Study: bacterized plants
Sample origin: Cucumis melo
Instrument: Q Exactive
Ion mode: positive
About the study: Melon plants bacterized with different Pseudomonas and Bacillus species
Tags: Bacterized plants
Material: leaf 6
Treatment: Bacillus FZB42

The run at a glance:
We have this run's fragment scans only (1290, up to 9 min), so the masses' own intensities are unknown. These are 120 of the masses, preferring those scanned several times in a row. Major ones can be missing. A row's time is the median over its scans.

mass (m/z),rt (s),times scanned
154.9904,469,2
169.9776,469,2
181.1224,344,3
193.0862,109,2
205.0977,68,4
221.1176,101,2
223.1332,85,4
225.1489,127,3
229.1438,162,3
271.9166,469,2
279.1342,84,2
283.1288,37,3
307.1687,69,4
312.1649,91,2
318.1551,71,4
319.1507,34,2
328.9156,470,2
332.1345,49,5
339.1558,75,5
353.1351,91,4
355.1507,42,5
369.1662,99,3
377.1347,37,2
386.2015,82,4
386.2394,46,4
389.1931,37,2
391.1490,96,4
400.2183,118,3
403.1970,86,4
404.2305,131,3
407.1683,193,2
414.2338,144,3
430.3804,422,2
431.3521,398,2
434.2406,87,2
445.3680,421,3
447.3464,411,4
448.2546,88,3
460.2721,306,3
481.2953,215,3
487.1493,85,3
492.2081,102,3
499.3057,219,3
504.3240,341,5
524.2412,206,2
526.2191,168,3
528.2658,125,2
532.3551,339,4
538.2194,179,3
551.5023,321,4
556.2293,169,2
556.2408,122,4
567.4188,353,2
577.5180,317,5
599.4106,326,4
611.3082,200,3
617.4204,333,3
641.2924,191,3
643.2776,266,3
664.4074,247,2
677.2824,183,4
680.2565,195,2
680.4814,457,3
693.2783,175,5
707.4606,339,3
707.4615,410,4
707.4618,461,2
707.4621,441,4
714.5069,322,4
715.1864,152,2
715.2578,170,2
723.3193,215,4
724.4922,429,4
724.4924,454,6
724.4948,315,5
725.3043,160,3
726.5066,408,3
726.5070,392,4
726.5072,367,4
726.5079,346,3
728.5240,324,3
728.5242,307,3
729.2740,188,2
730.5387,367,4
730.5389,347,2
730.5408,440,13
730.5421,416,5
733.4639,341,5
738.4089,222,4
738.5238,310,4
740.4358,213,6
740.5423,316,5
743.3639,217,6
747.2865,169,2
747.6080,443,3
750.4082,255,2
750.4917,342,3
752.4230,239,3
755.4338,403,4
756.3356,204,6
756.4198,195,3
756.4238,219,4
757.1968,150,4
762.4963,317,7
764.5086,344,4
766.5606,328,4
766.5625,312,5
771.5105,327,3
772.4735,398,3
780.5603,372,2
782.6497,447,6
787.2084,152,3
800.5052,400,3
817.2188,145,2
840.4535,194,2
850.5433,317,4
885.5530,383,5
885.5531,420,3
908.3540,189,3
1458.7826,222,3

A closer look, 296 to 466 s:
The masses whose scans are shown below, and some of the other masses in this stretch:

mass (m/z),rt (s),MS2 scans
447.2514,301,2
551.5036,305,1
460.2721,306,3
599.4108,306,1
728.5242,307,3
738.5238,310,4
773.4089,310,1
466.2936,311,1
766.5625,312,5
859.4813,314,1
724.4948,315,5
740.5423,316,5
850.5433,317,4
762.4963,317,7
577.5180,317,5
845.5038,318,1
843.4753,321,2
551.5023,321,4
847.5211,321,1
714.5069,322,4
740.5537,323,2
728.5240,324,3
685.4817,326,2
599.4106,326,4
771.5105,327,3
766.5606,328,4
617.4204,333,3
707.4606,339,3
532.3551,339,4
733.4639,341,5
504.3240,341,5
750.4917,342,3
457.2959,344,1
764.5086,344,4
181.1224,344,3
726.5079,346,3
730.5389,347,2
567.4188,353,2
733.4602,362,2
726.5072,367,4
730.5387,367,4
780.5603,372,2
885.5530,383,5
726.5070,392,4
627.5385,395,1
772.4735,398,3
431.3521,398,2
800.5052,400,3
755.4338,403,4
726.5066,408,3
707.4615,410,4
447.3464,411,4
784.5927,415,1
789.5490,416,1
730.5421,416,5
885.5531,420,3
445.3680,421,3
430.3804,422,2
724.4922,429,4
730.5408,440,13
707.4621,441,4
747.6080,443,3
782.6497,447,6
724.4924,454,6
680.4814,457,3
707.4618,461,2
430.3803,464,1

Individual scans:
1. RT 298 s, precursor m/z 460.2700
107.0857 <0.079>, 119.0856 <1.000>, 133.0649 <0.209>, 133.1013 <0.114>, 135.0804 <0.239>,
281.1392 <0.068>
Ion C26H38NO6+, likely [M+NH4]+ of C26H34O6; structure open. This scan alone may not settle the call.
Assigned peaks:
- 107.0857 = C8H11+
- 119.0856 = C9H11+
- 133.0649 = C9H9O+
- 133.1013 = C10H13+
- 135.0804 = C9H11O+
- 281.1392 = C15H21O5+

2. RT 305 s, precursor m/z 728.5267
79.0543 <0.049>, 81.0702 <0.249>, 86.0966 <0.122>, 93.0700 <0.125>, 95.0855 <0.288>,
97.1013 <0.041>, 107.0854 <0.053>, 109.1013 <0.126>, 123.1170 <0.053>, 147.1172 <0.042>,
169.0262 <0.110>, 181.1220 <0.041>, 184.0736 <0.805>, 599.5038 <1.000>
Lipid: PC 32:3 (C40H74NO8P, [M+H]+).
Assigned peaks:
- 79.0543 = C6H7+
- 81.0702 = C6H9+
- 86.0966 = C5H12N+
- 93.0700 = C7H9+
- 95.0855 = C7H11+
- 97.1013 = C7H13+
- 107.0854 = C8H11+
- 109.1013 = C8H13+
- 123.1170 = C9H15+
- 147.1172 = C11H15+
- 169.0262 = C4H10O5P+
- 181.1220 = C11H17O2+
- 184.0736 = C5H15NO4P+
- 599.5038 = C39H67O4+

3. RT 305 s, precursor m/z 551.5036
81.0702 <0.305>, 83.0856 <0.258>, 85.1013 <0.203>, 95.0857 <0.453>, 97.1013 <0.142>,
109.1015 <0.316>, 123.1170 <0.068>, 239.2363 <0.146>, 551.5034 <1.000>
Ion formula C35H67O4+; adduct and structure open. Likely class: Glycerolipids.
Assigned peaks:
- 81.0702 = C6H9+
- 83.0856 = C6H11+
- 85.1013 = C6H13+
- 95.0857 = C7H11+
- 97.1013 = C7H13+
- 109.1015 = C8H13+
- 123.1170 = C9H15+
- 239.2363 = C16H31O+
- 551.5034 = C35H67O4+ precursor

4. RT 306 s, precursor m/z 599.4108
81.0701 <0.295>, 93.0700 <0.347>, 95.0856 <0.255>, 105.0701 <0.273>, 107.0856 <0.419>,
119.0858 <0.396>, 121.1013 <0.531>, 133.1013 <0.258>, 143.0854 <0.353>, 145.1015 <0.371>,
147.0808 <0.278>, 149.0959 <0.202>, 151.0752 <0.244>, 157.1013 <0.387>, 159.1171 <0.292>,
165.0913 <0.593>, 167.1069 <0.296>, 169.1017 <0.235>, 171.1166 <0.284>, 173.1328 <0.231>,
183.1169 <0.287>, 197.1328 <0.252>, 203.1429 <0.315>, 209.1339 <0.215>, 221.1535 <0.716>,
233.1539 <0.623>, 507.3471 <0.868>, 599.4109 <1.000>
Ion formula C40H55O4+; adduct and structure open.
Assigned peaks:
- 81.0701 = C6H9+
- 93.0700 = C7H9+
- 95.0856 = C7H11+
- 105.0701 = C8H9+
- 107.0856 = C8H11+
- 119.0858 = C9H11+
- 121.1013 = C9H13+
- 133.1013 = C10H13+
- 143.0854 = C11H11+
- 145.1015 = C11H13+
- 147.0808 = C10H11O+
- 149.0959 = C10H13O+
- 151.0752 = C9H11O2+
- 157.1013 = C12H13+
- 159.1171 = C12H15+
- 165.0913 = C10H13O2+
- 167.1069 = C10H15O2+
- 169.1017 = C13H13+
- 171.1166 = C13H15+
- 173.1328 = C13H17+
- 183.1169 = C14H15+
- 197.1328 = C15H17+
- 203.1429 = C14H19O+
- 221.1535 = C14H21O2+
- 233.1539 = C15H21O2+
- 507.3471 = C33H47O4+ (loss of C7H8)
- 599.4109 = C40H55O4+ precursor

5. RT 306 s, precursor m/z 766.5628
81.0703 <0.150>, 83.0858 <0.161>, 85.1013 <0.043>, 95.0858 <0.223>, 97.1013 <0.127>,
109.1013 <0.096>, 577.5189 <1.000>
Level 3: PG 34:1 | C40H77O10P | [M+NH4]+.
Assigned peaks:
- 81.0703 = C6H9+
- 83.0858 = C6H11+
- 85.1013 = C6H13+
- 95.0858 = C7H11+
- 97.1013 = C7H13+
- 109.1013 = C8H13+
- 577.5189 = C37H69O4+

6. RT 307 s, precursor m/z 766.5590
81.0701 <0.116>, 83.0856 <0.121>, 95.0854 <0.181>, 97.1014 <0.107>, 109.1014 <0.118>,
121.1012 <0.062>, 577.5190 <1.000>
phosphatidylglycerol (or its isomer BMP); PG 34:1; C40H77O10P; [M+NH4]+.
Assigned peaks:
- 81.0701 = C6H9+
- 83.0856 = C6H11+
- 95.0854 = C7H11+
- 97.1014 = C7H13+
- 109.1014 = C8H13+
- 121.1012 = C9H13+
- 577.5190 = C37H69O4+

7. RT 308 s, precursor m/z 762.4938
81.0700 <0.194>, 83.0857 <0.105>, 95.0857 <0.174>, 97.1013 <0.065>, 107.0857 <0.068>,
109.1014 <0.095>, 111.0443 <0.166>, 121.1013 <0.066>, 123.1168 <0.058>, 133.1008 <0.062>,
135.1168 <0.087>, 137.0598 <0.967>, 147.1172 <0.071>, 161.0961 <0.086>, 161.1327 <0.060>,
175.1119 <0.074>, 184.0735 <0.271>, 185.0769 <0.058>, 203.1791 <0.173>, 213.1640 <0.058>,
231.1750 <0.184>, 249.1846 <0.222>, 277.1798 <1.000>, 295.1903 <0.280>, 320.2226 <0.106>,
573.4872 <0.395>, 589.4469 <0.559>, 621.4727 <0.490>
Losses from the precursor: C2H8NO4P to 621.4727. Low-mass fragments fit 161.1327 C12H17+, 147.1172 C11H15+, 135.1168 C10H15+, 133.1008 C10H13+, 123.1168 C9H15+, 121.1013 C9H13+, 111.0443 C6H7O2+, 109.1014 C8H13+, 107.0857 C8H11+, 97.1013 C7H13+, 95.0857 C7H11+, 83.0857 C6H11+, 81.0700 C6H9+. No formula scored well. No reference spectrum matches.

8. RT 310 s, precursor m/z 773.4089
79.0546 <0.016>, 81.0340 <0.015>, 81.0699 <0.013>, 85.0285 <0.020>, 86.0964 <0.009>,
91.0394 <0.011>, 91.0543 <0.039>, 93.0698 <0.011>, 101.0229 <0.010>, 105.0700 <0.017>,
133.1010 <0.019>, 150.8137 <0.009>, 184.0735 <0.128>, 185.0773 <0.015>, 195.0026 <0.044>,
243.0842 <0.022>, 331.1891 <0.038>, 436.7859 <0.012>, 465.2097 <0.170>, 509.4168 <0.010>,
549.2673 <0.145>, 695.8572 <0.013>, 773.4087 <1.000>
Low-mass fragments fit 133.1010 C10H13+, 105.0700 C8H9+, 101.0229 C4H5O3+, 93.0698 C7H9+, 91.0543 C7H7+, 91.0394 C3H7O3+, 86.0964 C5H12N+, 85.0285 C4H5O2+, 81.0699 C6H9+, 81.0340 C5H5O+, 79.0546 C6H7+. Commonly read as 91.0543 (benzyl or tropylium), though other structures fit. No formula scored well. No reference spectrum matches.

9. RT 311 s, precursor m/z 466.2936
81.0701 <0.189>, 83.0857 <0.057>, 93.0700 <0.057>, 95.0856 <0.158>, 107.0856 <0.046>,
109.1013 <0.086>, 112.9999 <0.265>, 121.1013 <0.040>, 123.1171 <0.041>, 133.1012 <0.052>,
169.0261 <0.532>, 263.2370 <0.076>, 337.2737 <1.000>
[M+NH4]+ of C22H41O7P; a weak lead is CCCCCC=CCC=CCCCCCCCC(=O)OCC(O)COP(=O)(O)OC or something close to it. Likely class: Glycerophospholipids.
Assigned peaks:
- 81.0701 = C6H9+
- 83.0857 = C6H11+
- 93.0700 = C7H9+
- 95.0856 = C7H11+
- 107.0856 = C8H11+
- 109.1013 = C8H13+
- 112.9999 = CH6O4P+
- 121.1013 = C9H13+
- 123.1171 = C9H15+
- 133.1012 = C10H13+
- 169.0261 = C4H10O5P+
- 263.2370 = C18H31O+
- 337.2737 = C21H37O3+

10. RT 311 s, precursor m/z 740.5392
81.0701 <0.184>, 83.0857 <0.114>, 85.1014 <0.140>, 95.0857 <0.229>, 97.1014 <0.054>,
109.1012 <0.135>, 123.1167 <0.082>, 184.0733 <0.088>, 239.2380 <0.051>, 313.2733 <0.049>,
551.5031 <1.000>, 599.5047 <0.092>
Low-mass fragments fit 123.1167 C9H15+, 109.1012 C8H13+, 97.1014 C7H13+, 95.0857 C7H11+, 85.1014 C6H13+, 83.0857 C6H11+, 81.0701 C6H9+. Tentative formulas, best first: C45H75NO5P+, score 0.09. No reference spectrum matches.

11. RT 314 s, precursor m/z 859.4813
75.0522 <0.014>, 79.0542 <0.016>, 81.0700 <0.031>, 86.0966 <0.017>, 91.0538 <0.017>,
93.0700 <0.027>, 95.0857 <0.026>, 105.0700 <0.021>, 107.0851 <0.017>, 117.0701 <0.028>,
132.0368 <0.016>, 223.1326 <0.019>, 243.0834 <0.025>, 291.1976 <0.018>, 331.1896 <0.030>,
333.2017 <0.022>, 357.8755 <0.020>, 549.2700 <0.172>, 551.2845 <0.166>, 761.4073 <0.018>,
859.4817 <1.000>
Low-mass fragments fit 117.0701 C9H9+, 107.0851 C8H11+, 105.0700 C8H9+, 95.0857 C7H11+, 93.0700 C7H9+, 91.0538 C7H7+, 86.0966 C5H12N+, 81.0700 C6H9+, 79.0542 C6H7+. No formula scored well. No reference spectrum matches.

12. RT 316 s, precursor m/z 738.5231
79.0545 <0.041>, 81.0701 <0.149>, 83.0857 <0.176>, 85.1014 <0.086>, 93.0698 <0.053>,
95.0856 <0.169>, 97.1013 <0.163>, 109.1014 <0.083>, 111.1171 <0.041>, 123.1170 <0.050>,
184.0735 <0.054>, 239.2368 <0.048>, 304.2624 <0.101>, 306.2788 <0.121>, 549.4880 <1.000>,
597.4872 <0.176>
Low-mass fragments fit 123.1170 C9H15+, 109.1014 C8H13+, 97.1013 C7H13+, 95.0856 C7H11+, 93.0698 C7H9+, 85.1014 C6H13+, 83.0857 C6H11+, 81.0701 C6H9+. Tentative formulas, best first: C45H73NO5P+, score 0.09. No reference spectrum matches.

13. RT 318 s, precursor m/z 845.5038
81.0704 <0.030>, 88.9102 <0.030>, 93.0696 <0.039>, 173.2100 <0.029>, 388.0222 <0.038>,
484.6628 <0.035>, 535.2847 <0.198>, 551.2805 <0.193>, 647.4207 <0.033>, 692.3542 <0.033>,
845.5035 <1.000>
Ion formula probably C45H74NaO13+. This scan alone may not settle the call.

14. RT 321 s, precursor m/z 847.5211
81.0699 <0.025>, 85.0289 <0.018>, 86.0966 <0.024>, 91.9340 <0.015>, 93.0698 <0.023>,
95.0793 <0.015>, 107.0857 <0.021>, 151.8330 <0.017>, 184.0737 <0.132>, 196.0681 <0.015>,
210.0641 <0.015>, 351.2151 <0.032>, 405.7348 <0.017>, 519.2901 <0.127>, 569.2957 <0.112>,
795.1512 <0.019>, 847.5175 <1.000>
Low-mass fragments fit 107.0857 C8H11+, 93.0698 C7H9+, 86.0966 C5H12N+, 85.0289 C4H5O2+, 81.0699 C6H9+. No formula scored well. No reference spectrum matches.

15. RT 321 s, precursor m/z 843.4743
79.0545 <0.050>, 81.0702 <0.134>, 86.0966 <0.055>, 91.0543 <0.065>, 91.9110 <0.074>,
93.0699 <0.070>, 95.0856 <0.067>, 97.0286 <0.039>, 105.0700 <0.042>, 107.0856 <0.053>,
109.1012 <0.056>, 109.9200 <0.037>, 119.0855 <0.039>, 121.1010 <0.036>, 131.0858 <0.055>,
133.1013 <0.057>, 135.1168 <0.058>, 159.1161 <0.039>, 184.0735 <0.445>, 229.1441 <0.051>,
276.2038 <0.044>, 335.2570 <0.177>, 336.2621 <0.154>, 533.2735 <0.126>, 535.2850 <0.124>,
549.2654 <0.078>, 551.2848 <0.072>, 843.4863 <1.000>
Low-mass fragments fit 135.1168 C10H15+, 133.1013 C10H13+, 131.0858 C10H11+, 121.1010 C9H13+, 119.0855 C9H11+, 109.1012 C8H13+, 107.0856 C8H11+, 105.0700 C8H9+, 97.0286 C5H5O2+, 95.0856 C7H11+, 93.0699 C7H9+, 91.0543 C7H7+, 86.0966 C5H12N+, 81.0702 C6H9+, 79.0545 C6H7+. No formula scored well. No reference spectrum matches.

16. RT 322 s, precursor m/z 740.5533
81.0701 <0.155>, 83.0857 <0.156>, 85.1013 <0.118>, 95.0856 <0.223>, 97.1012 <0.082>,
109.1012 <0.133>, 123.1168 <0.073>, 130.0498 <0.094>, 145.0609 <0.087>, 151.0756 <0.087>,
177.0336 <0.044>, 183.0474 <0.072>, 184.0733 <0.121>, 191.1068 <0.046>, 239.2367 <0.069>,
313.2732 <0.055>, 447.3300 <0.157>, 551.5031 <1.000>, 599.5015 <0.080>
Low-mass fragments fit 145.0609 C5H9N2O3+, 130.0498 C5H8NO3+, 123.1168 C9H15+, 109.1012 C8H13+, 97.1012 C7H13+, 95.0856 C7H11+, 85.1013 C6H13+, 83.0857 C6H11+, 81.0701 C6H9+. Tentative formulas, best first: C39H74N5O8+, score 0.20. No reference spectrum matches.

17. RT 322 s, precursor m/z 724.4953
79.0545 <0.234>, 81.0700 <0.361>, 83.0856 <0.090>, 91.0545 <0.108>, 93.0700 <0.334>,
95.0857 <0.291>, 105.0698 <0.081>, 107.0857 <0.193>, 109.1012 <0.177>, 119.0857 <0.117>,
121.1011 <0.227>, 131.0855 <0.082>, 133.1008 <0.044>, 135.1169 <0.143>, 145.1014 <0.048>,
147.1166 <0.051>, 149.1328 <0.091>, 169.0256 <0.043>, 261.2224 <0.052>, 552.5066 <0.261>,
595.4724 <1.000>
[M+NH4]+ of C40H67O8P; probably CCC=CCC=CCC=CCCCCCCCC(=O)OCC(COP(=O)(O)OC)OC(=O)CCCCCCCC=CCC=CCC=CCC or a near isomer.
Assigned peaks:
- 79.0545 = C6H7+
- 81.0700 = C6H9+
- 83.0856 = C6H11+
- 91.0545 = C7H7+
- 93.0700 = C7H9+
- 95.0857 = C7H11+
- 105.0698 = C8H9+
- 107.0857 = C8H11+
- 109.1012 = C8H13+
- 119.0857 = C9H11+
- 121.1011 = C9H13+
- 131.0855 = C10H11+
- 133.1008 = C10H13+
- 135.1169 = C10H15+
- 145.1014 = C11H13+
- 147.1166 = C11H15+
- 149.1328 = C11H17+
- 169.0256 = C4H10O5P+
- 261.2224 = C18H29O+

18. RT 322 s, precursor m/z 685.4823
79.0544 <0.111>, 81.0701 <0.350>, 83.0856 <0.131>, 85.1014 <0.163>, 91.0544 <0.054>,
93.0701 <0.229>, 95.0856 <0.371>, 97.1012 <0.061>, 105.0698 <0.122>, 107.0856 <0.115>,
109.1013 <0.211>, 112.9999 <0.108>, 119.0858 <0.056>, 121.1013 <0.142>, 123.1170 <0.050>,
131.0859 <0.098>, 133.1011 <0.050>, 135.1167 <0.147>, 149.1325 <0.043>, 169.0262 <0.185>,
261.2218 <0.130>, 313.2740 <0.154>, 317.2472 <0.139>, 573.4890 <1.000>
[M+H]+ of C38H69O8P; a weak lead is CCC=CCC=CCC=CCCCCCCCC(=O)OC(COC(=O)CCCCCCCCCCCCCCC)COP(=O)(O)OC or something close to it. Likely class: Glycerophospholipids.
Assigned peaks:
- 79.0544 = C6H7+
- 81.0701 = C6H9+
- 83.0856 = C6H11+
- 85.1014 = C6H13+
- 91.0544 = C7H7+
- 93.0701 = C7H9+
- 95.0856 = C7H11+
- 97.1012 = C7H13+
- 105.0698 = C8H9+
- 107.0856 = C8H11+
- 109.1013 = C8H13+
- 112.9999 = CH6O4P+
- 119.0858 = C9H11+
- 121.1013 = C9H13+
- 123.1170 = C9H15+
- 131.0859 = C10H11+
- 133.1011 = C10H13+
- 135.1167 = C10H15+
- 149.1325 = C11H17+
- 169.0262 = C4H10O5P+
- 261.2218 = C18H29O+
- 313.2740 = C19H37O3+
- 317.2472 = C21H33O2+
- 573.4890 = C37H65O4+

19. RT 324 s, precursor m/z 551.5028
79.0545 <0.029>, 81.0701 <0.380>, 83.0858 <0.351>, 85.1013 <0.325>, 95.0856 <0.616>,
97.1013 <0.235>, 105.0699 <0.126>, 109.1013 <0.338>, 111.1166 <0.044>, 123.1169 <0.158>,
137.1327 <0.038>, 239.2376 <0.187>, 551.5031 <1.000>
Ion formula probably C35H67O4+.
Assigned peaks:
- 79.0545 = C6H7+
- 81.0701 = C6H9+
- 83.0858 = C6H11+
- 85.1013 = C6H13+
- 95.0856 = C7H11+
- 97.1013 = C7H13+
- 105.0699 = C8H9+
- 109.1013 = C8H13+
- 111.1166 = C8H15+
- 123.1169 = C9H15+
- 137.1327 = C10H17+
- 239.2376 = C16H31O+
- 551.5031 = C35H67O4+ precursor

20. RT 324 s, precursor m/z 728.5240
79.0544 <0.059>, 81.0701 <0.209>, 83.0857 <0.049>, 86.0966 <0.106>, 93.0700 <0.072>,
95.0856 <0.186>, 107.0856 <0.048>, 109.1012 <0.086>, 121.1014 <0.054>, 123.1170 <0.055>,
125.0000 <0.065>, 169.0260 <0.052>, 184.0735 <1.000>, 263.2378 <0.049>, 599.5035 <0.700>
Ion formula probably C40H75NO8P+.
Assigned peaks:
- 79.0544 = C6H7+
- 81.0701 = C6H9+
- 83.0857 = C6H11+
- 86.0966 = C5H12N+
- 93.0700 = C7H9+
- 95.0856 = C7H11+
- 107.0856 = C8H11+
- 109.1012 = C8H13+
- 121.1014 = C9H13+
- 123.1170 = C9H15+
- 125.0000 = C2H6O4P+
- 169.0260 = C4H10O5P+
- 184.0735 = C5H15NO4P+
- 263.2378 = C18H31O+
- 599.5035 = C39H67O4+

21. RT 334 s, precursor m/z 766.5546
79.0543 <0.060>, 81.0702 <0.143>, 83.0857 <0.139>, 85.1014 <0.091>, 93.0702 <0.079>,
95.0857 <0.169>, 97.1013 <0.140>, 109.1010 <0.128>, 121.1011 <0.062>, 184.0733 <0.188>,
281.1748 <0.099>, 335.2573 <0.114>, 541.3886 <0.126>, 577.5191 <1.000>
Low-mass fragments fit 121.1011 C9H13+, 109.1010 C8H13+, 97.1013 C7H13+, 95.0857 C7H11+, 93.0702 C7H9+, 85.1014 C6H13+, 83.0857 C6H11+, 81.0702 C6H9+, 79.0543 C6H7+. No formula scored well. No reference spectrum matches.

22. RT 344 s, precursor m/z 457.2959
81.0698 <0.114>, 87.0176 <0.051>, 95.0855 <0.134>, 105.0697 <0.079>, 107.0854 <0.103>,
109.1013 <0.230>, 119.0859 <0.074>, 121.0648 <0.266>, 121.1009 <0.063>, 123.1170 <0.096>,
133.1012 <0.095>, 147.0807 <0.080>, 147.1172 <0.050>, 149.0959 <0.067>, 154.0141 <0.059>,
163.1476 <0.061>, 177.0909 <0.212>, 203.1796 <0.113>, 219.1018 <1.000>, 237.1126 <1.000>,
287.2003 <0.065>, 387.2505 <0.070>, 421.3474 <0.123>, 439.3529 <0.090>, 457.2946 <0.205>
Ion formula probably C28H41O5+.
Assigned peaks:
- 81.0698 = C6H9+
- 95.0855 = C7H11+
- 105.0697 = C8H9+
- 107.0854 = C8H11+
- 109.1013 = C8H13+
- 119.0859 = C9H11+
- 121.0648 = C8H9O+
- 121.1009 = C9H13+
- 123.1170 = C9H15+
- 133.1012 = C10H13+
- 147.0807 = C10H11O+
- 147.1172 = C11H15+
- 149.0959 = C10H13O+
- 163.1476 = C12H19+
- 177.0909 = C11H13O2+
- 203.1796 = C15H23+
- 219.1018 = C13H15O3+
- 237.1126 = C13H17O4+
- 287.2003 = C19H27O2+
- 457.2946 = C28H41O5+ precursor

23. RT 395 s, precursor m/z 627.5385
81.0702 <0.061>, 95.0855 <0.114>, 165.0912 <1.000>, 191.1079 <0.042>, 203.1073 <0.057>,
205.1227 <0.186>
Ion formula probably C41H71O4+.
Assigned peaks:
- 81.0702 = C6H9+
- 95.0855 = C7H11+
- 165.0912 = C10H13O2+
- 203.1073 = C13H15O2+
- 205.1227 = C13H17O2+

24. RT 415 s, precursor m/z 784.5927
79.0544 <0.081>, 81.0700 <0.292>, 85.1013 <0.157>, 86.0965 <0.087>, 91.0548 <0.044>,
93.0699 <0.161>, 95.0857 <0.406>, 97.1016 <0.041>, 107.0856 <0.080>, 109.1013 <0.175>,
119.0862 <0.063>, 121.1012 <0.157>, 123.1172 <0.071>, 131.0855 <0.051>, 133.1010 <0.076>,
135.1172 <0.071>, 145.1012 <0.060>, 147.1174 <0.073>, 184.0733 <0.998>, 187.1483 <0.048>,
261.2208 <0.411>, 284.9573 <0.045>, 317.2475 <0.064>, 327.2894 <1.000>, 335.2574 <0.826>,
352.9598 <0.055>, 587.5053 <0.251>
The fragments point to monogalactosyldiacylglycerol: MGDG 17:0_18:3, C44H78O10, [M+NH4]+. Double-bond positions are not determined.
Assigned peaks:
- 79.0544 = C6H7+
- 81.0700 = C6H9+
- 85.1013 = C6H13+
- 91.0548 = C7H7+
- 93.0699 = C7H9+
- 95.0857 = C7H11+
- 97.1016 = C7H13+
- 107.0856 = C8H11+
- 109.1013 = C8H13+
- 119.0862 = C9H11+
- 121.1012 = C9H13+
- 123.1172 = C9H15+
- 131.0855 = C10H11+
- 133.1010 = C10H13+
- 135.1172 = C10H15+
- 145.1012 = C11H13+
- 147.1174 = C11H15+
- 187.1483 = C14H19+
- 261.2208 = C18H29O+
- 317.2475 = C21H33O2+
- 327.2894 = C20H39O3+
- 335.2574 = C21H35O3+
- 587.5053 = C38H67O4+

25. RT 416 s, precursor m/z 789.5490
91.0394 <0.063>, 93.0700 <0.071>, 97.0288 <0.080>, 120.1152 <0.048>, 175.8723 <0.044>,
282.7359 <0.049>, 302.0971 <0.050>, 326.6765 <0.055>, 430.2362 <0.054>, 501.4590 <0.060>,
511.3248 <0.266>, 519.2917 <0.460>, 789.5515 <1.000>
Comes out with scan 24, and the two masses fit one molecule, C44H78O10, as [M+NH4]+ there and [M+Na]+ here. From this scan alone: Low-mass fragments fit 97.0288 C5H5O2+, 93.0700 C7H9+, 91.0394 C3H7O3+. No formula scored well. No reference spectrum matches.

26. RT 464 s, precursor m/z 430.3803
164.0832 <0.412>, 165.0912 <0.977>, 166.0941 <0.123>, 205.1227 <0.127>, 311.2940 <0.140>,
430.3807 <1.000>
No formula scored well. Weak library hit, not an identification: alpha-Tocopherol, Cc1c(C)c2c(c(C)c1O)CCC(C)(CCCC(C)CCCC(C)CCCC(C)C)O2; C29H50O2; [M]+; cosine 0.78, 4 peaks.

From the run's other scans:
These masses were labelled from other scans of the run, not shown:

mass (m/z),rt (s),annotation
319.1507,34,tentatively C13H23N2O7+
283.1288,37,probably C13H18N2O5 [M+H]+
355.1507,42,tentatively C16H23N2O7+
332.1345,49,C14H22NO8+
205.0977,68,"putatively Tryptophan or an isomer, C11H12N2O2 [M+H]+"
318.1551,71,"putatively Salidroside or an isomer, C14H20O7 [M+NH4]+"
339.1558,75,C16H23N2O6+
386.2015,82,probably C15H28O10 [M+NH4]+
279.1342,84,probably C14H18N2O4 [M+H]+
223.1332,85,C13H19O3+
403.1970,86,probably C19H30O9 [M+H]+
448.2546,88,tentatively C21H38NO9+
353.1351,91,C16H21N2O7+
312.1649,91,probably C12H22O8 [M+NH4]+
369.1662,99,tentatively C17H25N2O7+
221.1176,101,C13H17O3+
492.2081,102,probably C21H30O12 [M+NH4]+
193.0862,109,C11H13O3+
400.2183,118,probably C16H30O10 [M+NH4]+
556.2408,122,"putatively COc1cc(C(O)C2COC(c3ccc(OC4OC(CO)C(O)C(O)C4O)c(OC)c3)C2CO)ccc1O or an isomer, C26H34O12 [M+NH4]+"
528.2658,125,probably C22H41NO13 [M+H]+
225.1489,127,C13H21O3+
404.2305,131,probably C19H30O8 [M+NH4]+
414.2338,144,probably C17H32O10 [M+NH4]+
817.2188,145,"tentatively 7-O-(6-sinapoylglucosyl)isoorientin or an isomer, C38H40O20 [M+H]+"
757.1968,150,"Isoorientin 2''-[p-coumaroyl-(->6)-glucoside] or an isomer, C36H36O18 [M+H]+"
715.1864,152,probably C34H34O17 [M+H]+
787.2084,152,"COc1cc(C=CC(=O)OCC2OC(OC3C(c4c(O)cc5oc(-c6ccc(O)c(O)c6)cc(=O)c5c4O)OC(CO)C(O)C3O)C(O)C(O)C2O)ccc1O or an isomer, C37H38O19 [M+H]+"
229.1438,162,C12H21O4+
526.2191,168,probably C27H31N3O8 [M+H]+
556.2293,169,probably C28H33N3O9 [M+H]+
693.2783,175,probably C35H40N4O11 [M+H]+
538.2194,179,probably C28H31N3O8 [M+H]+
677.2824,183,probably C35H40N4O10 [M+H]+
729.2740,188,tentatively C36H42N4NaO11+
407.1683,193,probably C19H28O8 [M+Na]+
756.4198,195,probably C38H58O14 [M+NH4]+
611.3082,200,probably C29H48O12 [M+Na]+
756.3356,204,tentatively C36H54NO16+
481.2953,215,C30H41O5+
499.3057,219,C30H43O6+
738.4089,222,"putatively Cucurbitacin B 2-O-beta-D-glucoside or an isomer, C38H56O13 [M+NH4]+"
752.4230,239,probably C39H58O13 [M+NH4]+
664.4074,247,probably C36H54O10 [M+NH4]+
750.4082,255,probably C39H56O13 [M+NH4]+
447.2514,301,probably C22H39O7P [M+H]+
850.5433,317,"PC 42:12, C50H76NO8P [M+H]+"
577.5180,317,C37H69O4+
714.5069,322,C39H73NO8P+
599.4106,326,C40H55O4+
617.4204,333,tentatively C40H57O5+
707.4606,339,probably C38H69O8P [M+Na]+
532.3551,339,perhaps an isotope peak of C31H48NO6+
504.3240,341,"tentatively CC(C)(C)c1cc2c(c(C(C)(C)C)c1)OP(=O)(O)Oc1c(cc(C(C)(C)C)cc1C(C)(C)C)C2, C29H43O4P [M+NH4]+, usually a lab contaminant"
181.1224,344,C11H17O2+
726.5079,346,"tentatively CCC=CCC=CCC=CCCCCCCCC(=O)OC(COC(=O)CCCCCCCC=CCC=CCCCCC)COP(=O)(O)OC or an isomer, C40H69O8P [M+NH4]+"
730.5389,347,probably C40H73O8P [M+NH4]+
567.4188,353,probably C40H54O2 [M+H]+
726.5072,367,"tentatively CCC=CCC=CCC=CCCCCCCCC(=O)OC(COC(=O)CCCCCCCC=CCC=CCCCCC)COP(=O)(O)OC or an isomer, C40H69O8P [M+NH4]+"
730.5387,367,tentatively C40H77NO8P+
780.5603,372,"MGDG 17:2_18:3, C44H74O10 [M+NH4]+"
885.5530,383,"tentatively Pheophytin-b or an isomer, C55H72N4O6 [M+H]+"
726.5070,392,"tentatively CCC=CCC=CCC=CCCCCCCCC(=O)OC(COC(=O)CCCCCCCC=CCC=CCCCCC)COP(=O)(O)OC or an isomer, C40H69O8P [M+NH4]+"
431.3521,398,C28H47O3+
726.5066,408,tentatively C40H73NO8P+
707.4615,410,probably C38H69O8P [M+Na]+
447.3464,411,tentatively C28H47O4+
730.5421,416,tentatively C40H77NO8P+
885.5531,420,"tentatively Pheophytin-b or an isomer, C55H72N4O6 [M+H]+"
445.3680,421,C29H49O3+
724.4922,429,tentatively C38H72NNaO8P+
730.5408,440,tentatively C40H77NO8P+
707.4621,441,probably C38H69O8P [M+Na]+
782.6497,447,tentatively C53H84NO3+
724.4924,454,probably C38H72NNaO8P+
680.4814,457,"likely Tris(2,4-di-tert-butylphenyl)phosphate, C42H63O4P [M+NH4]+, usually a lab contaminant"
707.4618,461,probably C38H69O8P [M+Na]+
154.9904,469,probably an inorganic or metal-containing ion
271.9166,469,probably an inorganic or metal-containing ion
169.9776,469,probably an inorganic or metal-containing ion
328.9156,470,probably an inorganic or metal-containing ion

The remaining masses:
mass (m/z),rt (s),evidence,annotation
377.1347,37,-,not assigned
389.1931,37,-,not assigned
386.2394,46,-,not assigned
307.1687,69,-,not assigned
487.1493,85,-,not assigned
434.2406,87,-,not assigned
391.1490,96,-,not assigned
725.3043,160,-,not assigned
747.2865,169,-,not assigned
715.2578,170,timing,probably [M+Na]+ of the molecule that gives 693.2783 (C35H40N4O11)
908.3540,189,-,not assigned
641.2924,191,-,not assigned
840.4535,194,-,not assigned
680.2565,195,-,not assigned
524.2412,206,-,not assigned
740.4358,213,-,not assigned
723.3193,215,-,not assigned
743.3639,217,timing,probably [M+Na]+ of the molecule that gives 738.4089 (putatively Cucurbitacin B 2-O-beta-D-glucoside or an isomer)
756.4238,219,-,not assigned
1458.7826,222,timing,probably [2M+NH4]+ of the molecule that gives 738.4089 (putatively Cucurbitacin B 2-O-beta-D-glucoside or an isomer)
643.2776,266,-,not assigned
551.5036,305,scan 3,C35H67O4+
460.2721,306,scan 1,probably C26H34O6 [M+NH4]+
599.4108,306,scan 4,C40H55O4+
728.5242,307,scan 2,"PC 32:3, C40H74NO8P [M+H]+"
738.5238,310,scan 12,not assigned
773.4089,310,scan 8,not assigned
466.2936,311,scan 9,"tentatively CCCCCC=CCC=CCCCCCCCC(=O)OCC(O)COP(=O)(O)OC or an isomer, C22H41O7P [M+NH4]+"
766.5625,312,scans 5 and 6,"PG 34:1 or its isomer BMP, C40H77O10P [M+NH4]+"
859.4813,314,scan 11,not assigned
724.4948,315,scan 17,"likely CCC=CCC=CCC=CCCCCCCCC(=O)OCC(COP(=O)(O)OC)OC(=O)CCCCCCCC=CCC=CCC=CCC or an isomer, C40H67O8P [M+NH4]+"
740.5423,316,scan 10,not assigned
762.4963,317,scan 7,not assigned
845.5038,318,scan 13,tentatively C45H74NaO13+
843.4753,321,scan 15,not assigned
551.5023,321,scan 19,tentatively C35H67O4+
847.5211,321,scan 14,not assigned
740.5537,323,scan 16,not assigned
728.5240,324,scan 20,tentatively C40H75NO8P+
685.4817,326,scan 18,"tentatively CCC=CCC=CCC=CCCCCCCCC(=O)OC(COC(=O)CCCCCCCCCCCCCCC)COP(=O)(O)OC or an isomer, C38H69O8P [M+H]+"
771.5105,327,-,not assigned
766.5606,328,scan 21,not assigned
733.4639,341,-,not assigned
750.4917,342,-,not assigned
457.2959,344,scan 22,tentatively C28H41O5+
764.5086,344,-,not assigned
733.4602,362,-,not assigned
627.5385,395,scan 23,tentatively C41H71O4+
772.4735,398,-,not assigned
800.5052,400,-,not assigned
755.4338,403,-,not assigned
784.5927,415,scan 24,"MGDG 17:0_18:3, C44H78O10 [M+NH4]+"
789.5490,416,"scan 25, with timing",probably [M+Na]+ of the molecule that gives 784.5927 (MGDG 17:0_18:3)
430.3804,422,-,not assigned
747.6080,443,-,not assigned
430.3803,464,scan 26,not assigned

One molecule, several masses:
- At 175 s, 2 masses probably come from one molecule, C35H40N4O11: 693.2783 [M+H]+ and 715.2578 [M+Na]+.
- At 222 s, 3 masses probably come from one molecule, putatively Cucurbitacin B 2-O-beta-D-glucoside or an isomer (C38H56O13): 738.4089 [M+NH4]+, 743.3639 [M+Na]+ and 1458.7826 [2M+NH4]+.
- At 415 s, 2 masses probably come from one molecule, MGDG 17:0_18:3 (C44H78O10): 784.5927 [M+NH4]+ and 789.5490 [M+Na]+.